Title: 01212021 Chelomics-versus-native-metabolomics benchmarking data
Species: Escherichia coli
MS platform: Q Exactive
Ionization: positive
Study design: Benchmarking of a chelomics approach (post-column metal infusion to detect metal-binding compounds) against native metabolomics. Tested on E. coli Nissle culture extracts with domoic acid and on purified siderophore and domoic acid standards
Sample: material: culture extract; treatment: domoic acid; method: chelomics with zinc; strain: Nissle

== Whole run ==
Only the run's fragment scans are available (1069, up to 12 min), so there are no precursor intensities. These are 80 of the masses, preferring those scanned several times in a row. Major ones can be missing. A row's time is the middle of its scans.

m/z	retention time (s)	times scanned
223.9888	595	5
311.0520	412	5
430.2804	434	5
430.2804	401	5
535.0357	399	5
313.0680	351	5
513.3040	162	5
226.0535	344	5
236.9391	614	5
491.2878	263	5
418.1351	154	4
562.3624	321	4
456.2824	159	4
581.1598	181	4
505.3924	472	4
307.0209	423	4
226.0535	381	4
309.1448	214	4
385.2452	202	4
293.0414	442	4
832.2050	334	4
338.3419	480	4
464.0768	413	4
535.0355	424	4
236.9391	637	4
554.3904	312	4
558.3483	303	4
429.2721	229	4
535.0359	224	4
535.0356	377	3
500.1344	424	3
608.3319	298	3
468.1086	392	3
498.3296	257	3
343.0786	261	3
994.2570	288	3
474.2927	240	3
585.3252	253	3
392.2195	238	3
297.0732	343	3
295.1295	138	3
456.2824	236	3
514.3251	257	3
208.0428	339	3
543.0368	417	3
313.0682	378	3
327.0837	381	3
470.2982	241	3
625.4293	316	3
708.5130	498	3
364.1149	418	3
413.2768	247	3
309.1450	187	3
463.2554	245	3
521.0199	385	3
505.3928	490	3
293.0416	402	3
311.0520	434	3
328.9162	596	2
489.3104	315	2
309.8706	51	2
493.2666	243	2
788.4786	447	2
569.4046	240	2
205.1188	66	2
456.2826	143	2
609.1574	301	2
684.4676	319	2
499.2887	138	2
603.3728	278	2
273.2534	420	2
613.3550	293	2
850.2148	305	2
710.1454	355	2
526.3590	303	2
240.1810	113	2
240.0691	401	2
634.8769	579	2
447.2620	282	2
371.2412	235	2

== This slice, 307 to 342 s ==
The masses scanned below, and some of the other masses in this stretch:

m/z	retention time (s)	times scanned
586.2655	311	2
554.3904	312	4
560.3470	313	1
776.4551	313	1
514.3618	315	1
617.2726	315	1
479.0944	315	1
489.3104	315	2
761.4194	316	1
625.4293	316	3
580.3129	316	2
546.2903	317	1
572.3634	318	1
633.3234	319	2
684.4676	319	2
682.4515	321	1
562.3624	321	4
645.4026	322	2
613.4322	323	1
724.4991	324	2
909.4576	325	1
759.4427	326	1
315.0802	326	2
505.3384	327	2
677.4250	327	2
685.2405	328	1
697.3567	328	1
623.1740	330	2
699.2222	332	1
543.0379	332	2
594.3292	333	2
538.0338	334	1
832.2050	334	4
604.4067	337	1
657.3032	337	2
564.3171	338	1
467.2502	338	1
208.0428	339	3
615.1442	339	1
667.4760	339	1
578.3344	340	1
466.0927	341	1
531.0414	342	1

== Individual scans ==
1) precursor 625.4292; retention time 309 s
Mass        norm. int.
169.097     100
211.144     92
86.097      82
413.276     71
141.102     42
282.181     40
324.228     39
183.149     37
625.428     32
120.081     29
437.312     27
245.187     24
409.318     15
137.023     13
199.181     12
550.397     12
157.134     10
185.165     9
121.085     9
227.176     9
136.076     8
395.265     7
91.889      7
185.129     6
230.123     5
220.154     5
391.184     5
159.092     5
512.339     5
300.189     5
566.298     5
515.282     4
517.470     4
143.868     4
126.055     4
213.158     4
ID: Ion C31H57N6O7+, likely [M+H]+ of C31H56N6O7; structure open.
Peak assignments:
86.097 C5H12N+
120.081 C8H10N+
126.055 C6H8NO2+
136.076 C8H10NO+
137.023 C7H5O3+
141.102 C7H13N2O+
157.134 C8H17N2O+
159.092 C10H11N2+
169.097 C8H13N2O2+
183.149 C10H19N2O+
185.129 C9H17N2O2+
185.165 C10H21N2O+
199.181 C11H23N2O+
211.144 C11H19N2O2+
227.176 C12H23N2O2+
245.187 C12H25N2O3+
282.181 C14H24N3O3+
300.189 C9H26N5O6+
324.228 C17H30N3O3+
395.265 C20H35N4O4+
413.276 C20H37N4O5+
437.312 C23H41N4O4+ (loss of C8H16N2O3)
550.397 C29H52N5O5+ (loss of C2H5NO2)
625.428 C31H57N6O7+ precursor

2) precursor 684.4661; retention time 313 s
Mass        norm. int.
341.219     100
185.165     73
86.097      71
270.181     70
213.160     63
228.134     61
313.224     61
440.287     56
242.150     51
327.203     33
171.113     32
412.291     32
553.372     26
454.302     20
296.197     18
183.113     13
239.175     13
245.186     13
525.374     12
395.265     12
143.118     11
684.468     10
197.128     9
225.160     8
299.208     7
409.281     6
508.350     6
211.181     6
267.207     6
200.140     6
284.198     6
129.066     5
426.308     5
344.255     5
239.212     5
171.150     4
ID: Ion C33H62N7O8+, likely [M+H]+ of C33H61N7O8; structure open. Likely class: Carboxylic acids and derivatives.
Peak assignments:
86.097 C5H12N+
129.066 C5H9N2O2+
143.118 C7H15N2O+
171.113 C8H15N2O2+
171.150 C9H19N2O+
183.113 C9H15N2O2+
185.165 C10H21N2O+
197.128 C10H17N2O2+
200.140 C9H18N3O2+
211.181 C12H23N2O+
213.160 C11H21N2O2+
225.160 C12H21N2O2+
228.134 C10H18N3O3+
239.175 C13H23N2O2+
239.212 C14H27N2O+
242.150 C11H20N3O3+
245.186 C12H25N2O3+
267.207 C15H27N2O2+
270.181 C13H24N3O3+
284.198 C14H26N3O3+
296.197 C15H26N3O3+
299.208 C14H27N4O3+
313.224 C15H29N4O3+
440.287 C21H38N5O5+
454.302 C22H40N5O5+
508.350 C26H46N5O5+ (loss of C7H16N2O3)
684.468 C33H62N7O8+ precursor

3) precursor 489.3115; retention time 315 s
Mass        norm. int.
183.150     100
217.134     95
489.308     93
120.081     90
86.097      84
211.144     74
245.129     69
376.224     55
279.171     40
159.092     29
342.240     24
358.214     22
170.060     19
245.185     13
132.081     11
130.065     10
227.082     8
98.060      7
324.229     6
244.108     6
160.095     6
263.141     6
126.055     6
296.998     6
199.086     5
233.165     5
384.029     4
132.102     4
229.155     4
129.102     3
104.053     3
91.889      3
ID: Fragments with one fitting formula: 159.092 C10H11N2+, 132.081 C9H10N+, 130.065 C9H8N+, 126.055 C6H8NO2+, 120.081 C8H10N+, 86.097 C5H12N+.

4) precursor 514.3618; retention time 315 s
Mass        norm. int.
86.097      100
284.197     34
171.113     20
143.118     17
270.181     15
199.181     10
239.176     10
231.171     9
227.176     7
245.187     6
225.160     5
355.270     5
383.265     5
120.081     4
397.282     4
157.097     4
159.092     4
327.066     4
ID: Ion C25H48N5O6+, likely [M+H]+ of C25H47N5O6; structure open.
Peak assignments:
86.097 C5H12N+
120.081 C8H10N+
143.118 C7H15N2O+
171.113 C8H15N2O2+
199.181 C11H23N2O+
225.160 C12H21N2O2+
227.176 C12H23N2O2+
231.171 C11H23N2O3+
239.176 C13H23N2O2+
245.187 C12H25N2O3+
270.181 C13H24N3O3+
284.197 C14H26N3O3+
355.270 C18H35N4O3+ (loss of C7H13NO3)
383.265 C19H35N4O4+ (loss of C6H13NO2)
397.282 C20H37N4O4+ (loss of C5H11NO2)

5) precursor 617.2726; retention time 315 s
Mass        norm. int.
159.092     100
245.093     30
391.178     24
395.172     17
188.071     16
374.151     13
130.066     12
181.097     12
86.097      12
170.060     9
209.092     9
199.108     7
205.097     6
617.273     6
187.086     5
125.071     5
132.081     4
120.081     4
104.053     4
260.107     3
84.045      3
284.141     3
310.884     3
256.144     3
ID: Ion C32H37N6O7+, likely [M+H]+ of C32H36N6O7; structure open. Likely class: Polypeptides.
Ranked candidates for C32H36N6O7 [M+H]+:
NC(CCC(=O)O)C(=O)N1CCCC1C(=O)NC(Cc1c[nH]c2ccccc12)C(=O)NC(Cc1c[nH]c2ccccc12)C(=O)O (in silico) 0.17
not listed 0.83
Peak assignments:
86.097 C5H12N+
125.071 C6H9N2O+
130.066 C9H8N+
159.092 C10H11N2+
170.060 C11H8NO+
181.097 C9H13N2O2+
187.086 C11H11N2O+
188.071 C11H10NO2+
199.108 C9H15N2O3+
205.097 C11H13N2O2+
209.092 C10H13N2O3+
245.093 C13H13N2O3+
374.151 C22H20N3O3+
395.172 C21H23N4O4+
617.273 C32H37N6O7+ precursor

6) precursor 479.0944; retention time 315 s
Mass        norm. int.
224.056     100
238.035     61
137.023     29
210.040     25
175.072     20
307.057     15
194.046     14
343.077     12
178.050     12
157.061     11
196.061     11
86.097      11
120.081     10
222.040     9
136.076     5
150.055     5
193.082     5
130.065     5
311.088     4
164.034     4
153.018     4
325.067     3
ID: Ion C20H19N2O12+, likely [M+H]+ of C20H18N2O12; structure open.
Peak assignments:
120.081 C8H10N+
130.065 C9H8N+
136.076 C8H10NO+
137.023 C7H5O3+
150.055 C8H8NO2+
157.061 C6H9N2O3+
164.034 C8H6NO3+
175.072 C6H11N2O4+
178.050 C9H8NO3+
194.046 C9H8NO4+
196.061 C9H10NO4+
210.040 C9H8NO5+
222.040 C10H8NO5+
224.056 C10H10NO5+
238.035 C10H8NO6+
307.057 C13H11N2O7+ (loss of C7H8O5)
311.088 C13H15N2O7+ (loss of C7H4O5)
343.077 C13H15N2O9+ (loss of C7H4O3)

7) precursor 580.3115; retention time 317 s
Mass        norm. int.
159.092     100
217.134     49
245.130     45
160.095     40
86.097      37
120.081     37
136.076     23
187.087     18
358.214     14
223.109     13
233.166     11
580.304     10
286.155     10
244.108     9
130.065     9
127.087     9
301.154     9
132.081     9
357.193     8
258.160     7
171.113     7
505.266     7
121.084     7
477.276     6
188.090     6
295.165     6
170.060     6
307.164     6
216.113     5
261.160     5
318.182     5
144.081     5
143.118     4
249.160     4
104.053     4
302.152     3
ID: Ion C31H42N5O6+, likely [M+H]+ of C31H41N5O6; structure open. Likely class: Polypeptides.
Peak assignments:
86.097 C5H12N+
120.081 C8H10N+
127.087 C6H11N2O+
130.065 C9H8N+
132.081 C9H10N+
136.076 C8H10NO+
143.118 C7H15N2O+
144.081 C10H10N+
159.092 C10H11N2+
170.060 C11H8NO+
171.113 C8H15N2O2+
187.087 C11H11N2O+
216.113 C12H14N3O+
217.134 C13H17N2O+
223.109 C11H15N2O3+
233.166 C14H21N2O+
244.108 C13H14N3O2+
245.130 C14H17N2O2+
258.160 C15H20N3O+
261.160 C15H21N2O2+
286.155 C16H20N3O2+
295.165 C15H23N2O4+
301.154 C17H21N2O3+
318.182 C17H24N3O3+
357.193 C19H25N4O3+
358.214 C20H28N3O3+
477.276 C29H37N2O4+ (loss of C2H5N3O2)

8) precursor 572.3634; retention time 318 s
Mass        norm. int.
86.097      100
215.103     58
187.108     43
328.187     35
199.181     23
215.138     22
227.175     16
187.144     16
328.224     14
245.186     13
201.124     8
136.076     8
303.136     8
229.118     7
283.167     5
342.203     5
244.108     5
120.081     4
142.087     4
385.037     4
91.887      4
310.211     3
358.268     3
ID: Fragments with one fitting formula: 136.076 C8H10NO+, 86.097 C5H12N+.

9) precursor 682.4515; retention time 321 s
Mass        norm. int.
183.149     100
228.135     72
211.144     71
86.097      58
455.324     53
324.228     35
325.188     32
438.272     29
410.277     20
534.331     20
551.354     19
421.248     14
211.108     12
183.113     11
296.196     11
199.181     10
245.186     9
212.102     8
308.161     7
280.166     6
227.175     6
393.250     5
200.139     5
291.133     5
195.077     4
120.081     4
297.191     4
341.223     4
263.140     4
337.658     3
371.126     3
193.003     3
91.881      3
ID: Ion C33H60N7O8+, likely [M+H]+ of C33H59N7O8; structure open.
Peak assignments:
86.097 C5H12N+
120.081 C8H10N+
183.113 C9H15N2O2+
183.149 C10H19N2O+
195.077 C9H11N2O3+
199.181 C11H23N2O+
200.139 C9H18N3O2+
211.108 C10H15N2O3+
211.144 C11H19N2O2+
212.102 C9H14N3O3+
228.135 C10H18N3O3+
245.186 C12H25N2O3+
280.166 C14H22N3O3+
296.196 C15H26N3O3+
324.228 C17H30N3O3+
421.248 C23H35NO6+•
438.272 C21H36N5O5+
455.324 C23H43N4O5+
551.354 C27H47N6O6+ (loss of C6H13NO2)

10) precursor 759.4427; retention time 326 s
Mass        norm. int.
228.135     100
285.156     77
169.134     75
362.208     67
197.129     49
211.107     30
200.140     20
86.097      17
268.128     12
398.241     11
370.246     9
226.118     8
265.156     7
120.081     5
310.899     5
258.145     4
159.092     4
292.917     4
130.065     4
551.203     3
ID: Fragments with one fitting formula: 169.134 C9H17N2O+, 120.081 C8H10N+, 86.097 C5H12N+.

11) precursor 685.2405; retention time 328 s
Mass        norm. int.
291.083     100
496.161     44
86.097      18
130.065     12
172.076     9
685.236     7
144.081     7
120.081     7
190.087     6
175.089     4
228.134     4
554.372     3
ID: Fragments with one fitting formula: 144.081 C10H10N+, 130.065 C9H8N+, 120.081 C8H10N+, 86.097 C5H12N+. Tentative formulas, best first: C25H41N4O18+, score 0.10.

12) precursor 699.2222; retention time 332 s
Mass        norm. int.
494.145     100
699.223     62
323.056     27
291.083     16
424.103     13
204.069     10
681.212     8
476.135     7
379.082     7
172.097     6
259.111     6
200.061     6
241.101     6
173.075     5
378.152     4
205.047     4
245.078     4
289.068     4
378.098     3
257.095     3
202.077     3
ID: Tentative formulas, best first: C37H35N2O12+, score 0.10.

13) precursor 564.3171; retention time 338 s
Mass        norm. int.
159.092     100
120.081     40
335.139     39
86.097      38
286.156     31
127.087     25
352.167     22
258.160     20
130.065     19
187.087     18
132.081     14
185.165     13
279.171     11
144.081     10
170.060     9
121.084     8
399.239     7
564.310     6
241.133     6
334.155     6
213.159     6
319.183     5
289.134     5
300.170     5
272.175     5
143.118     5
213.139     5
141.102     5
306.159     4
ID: Ion C31H42N5O5+, likely [M+H]+ of C31H41N5O5; structure open.
Peak assignments:
86.097 C5H12N+
120.081 C8H10N+
127.087 C6H11N2O+
130.065 C9H8N+
132.081 C9H10N+
141.102 C7H13N2O+
143.118 C7H15N2O+
144.081 C10H10N+
159.092 C10H11N2+
170.060 C11H8NO+
185.165 C10H21N2O+
187.087 C11H11N2O+
213.139 C14H17N2+
213.159 C11H21N2O2+
258.160 C15H20N3O+
272.175 C16H22N3O+
279.171 C15H23N2O3+
286.156 C16H20N3O2+
289.134 C19H17N2O+
300.170 C17H22N3O2+
306.159 C19H20N3O+
334.155 C20H20N3O2+
335.139 C20H19N2O3+
352.167 C20H22N3O3+
399.239 C22H31N4O3+ (loss of C9H11NO2)

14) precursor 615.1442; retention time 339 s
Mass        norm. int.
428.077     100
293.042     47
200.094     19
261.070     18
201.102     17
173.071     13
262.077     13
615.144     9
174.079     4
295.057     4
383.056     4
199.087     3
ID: Tentative formulas, best first: C26H28N2NaO14+, score 0.14.

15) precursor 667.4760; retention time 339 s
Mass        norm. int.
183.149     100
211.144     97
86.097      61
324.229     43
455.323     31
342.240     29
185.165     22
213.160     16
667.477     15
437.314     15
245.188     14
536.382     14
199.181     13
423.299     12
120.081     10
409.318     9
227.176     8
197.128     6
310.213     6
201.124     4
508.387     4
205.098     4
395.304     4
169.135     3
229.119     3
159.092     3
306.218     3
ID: Ion C34H63N6O7+, likely [M+H]+ of C34H62N6O7; structure open.
Peak assignments:
86.097 C5H12N+
120.081 C8H10N+
183.149 C10H19N2O+
185.165 C10H21N2O+
197.128 C10H17N2O2+
199.181 C11H23N2O+
201.124 C9H17N2O3+
211.144 C11H19N2O2+
213.160 C11H21N2O2+
227.176 C12H23N2O2+
245.188 C12H25N2O3+
310.213 C16H28N3O3+
324.229 C17H30N3O3+
342.240 C17H32N3O4+
437.314 C23H41N4O4+
455.323 C23H43N4O5+
508.387 C27H50N5O4+ (loss of C7H13NO3)
536.382 C28H50N5O5+ (loss of C6H13NO2)
667.477 C34H63N6O7+ precursor

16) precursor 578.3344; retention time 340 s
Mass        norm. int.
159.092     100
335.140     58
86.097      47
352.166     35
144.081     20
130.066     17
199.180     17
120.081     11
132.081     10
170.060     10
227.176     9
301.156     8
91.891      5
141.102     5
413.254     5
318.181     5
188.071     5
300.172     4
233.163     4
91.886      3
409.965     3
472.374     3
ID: Ion C32H44N5O5+, likely [M+H]+ of C32H43N5O5; structure open. Likely class: Polypeptides.
Peak assignments:
86.097 C5H12N+
120.081 C8H10N+
130.066 C9H8N+
132.081 C9H10N+
141.102 C7H13N2O+
144.081 C10H10N+
159.092 C10H11N2+
170.060 C11H8NO+
188.071 C11H10NO2+
199.180 C11H23N2O+
227.176 C12H23N2O2+
301.156 C17H21N2O3+
318.181 C17H24N3O3+
335.140 C20H19N2O3+
352.166 C20H22N3O3+
413.254 C23H33N4O3+ (loss of C9H11NO2)

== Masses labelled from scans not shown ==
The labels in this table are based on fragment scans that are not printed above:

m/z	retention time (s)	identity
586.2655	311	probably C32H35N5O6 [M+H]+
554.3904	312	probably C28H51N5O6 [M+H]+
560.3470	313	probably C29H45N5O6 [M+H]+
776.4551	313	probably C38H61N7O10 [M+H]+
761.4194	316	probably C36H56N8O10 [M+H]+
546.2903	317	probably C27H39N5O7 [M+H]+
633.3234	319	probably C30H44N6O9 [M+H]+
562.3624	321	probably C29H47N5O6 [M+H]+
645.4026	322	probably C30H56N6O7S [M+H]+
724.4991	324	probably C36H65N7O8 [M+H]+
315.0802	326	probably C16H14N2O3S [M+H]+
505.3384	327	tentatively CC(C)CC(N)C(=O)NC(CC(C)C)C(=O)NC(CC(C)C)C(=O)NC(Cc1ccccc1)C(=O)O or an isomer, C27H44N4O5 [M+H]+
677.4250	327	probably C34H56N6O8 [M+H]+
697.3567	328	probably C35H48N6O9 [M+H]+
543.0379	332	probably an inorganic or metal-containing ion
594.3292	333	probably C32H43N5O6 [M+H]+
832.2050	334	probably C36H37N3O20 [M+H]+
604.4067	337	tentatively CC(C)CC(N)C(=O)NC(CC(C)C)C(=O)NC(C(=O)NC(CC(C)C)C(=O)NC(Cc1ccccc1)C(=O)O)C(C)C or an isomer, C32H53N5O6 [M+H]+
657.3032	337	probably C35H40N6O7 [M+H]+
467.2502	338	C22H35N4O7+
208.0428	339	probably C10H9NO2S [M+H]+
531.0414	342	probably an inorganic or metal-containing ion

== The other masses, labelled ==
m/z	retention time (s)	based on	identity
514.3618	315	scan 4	probably C25H47N5O6 [M+H]+
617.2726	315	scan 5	probably C32H36N6O7 [M+H]+
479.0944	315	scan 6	probably C20H18N2O12 [M+H]+
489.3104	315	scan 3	no label
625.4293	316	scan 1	probably C31H56N6O7 [M+H]+
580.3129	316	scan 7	probably C31H41N5O6 [M+H]+
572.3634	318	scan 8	no label
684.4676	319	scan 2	probably C33H61N7O8 [M+H]+
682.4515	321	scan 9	probably C33H59N7O8 [M+H]+
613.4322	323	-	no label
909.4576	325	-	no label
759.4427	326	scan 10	no label
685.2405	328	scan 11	no label
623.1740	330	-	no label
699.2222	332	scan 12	no label
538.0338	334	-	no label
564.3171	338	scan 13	probably C31H41N5O5 [M+H]+
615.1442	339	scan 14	no label
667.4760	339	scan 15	probably C34H62N6O7 [M+H]+
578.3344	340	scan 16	probably C32H43N5O5 [M+H]+
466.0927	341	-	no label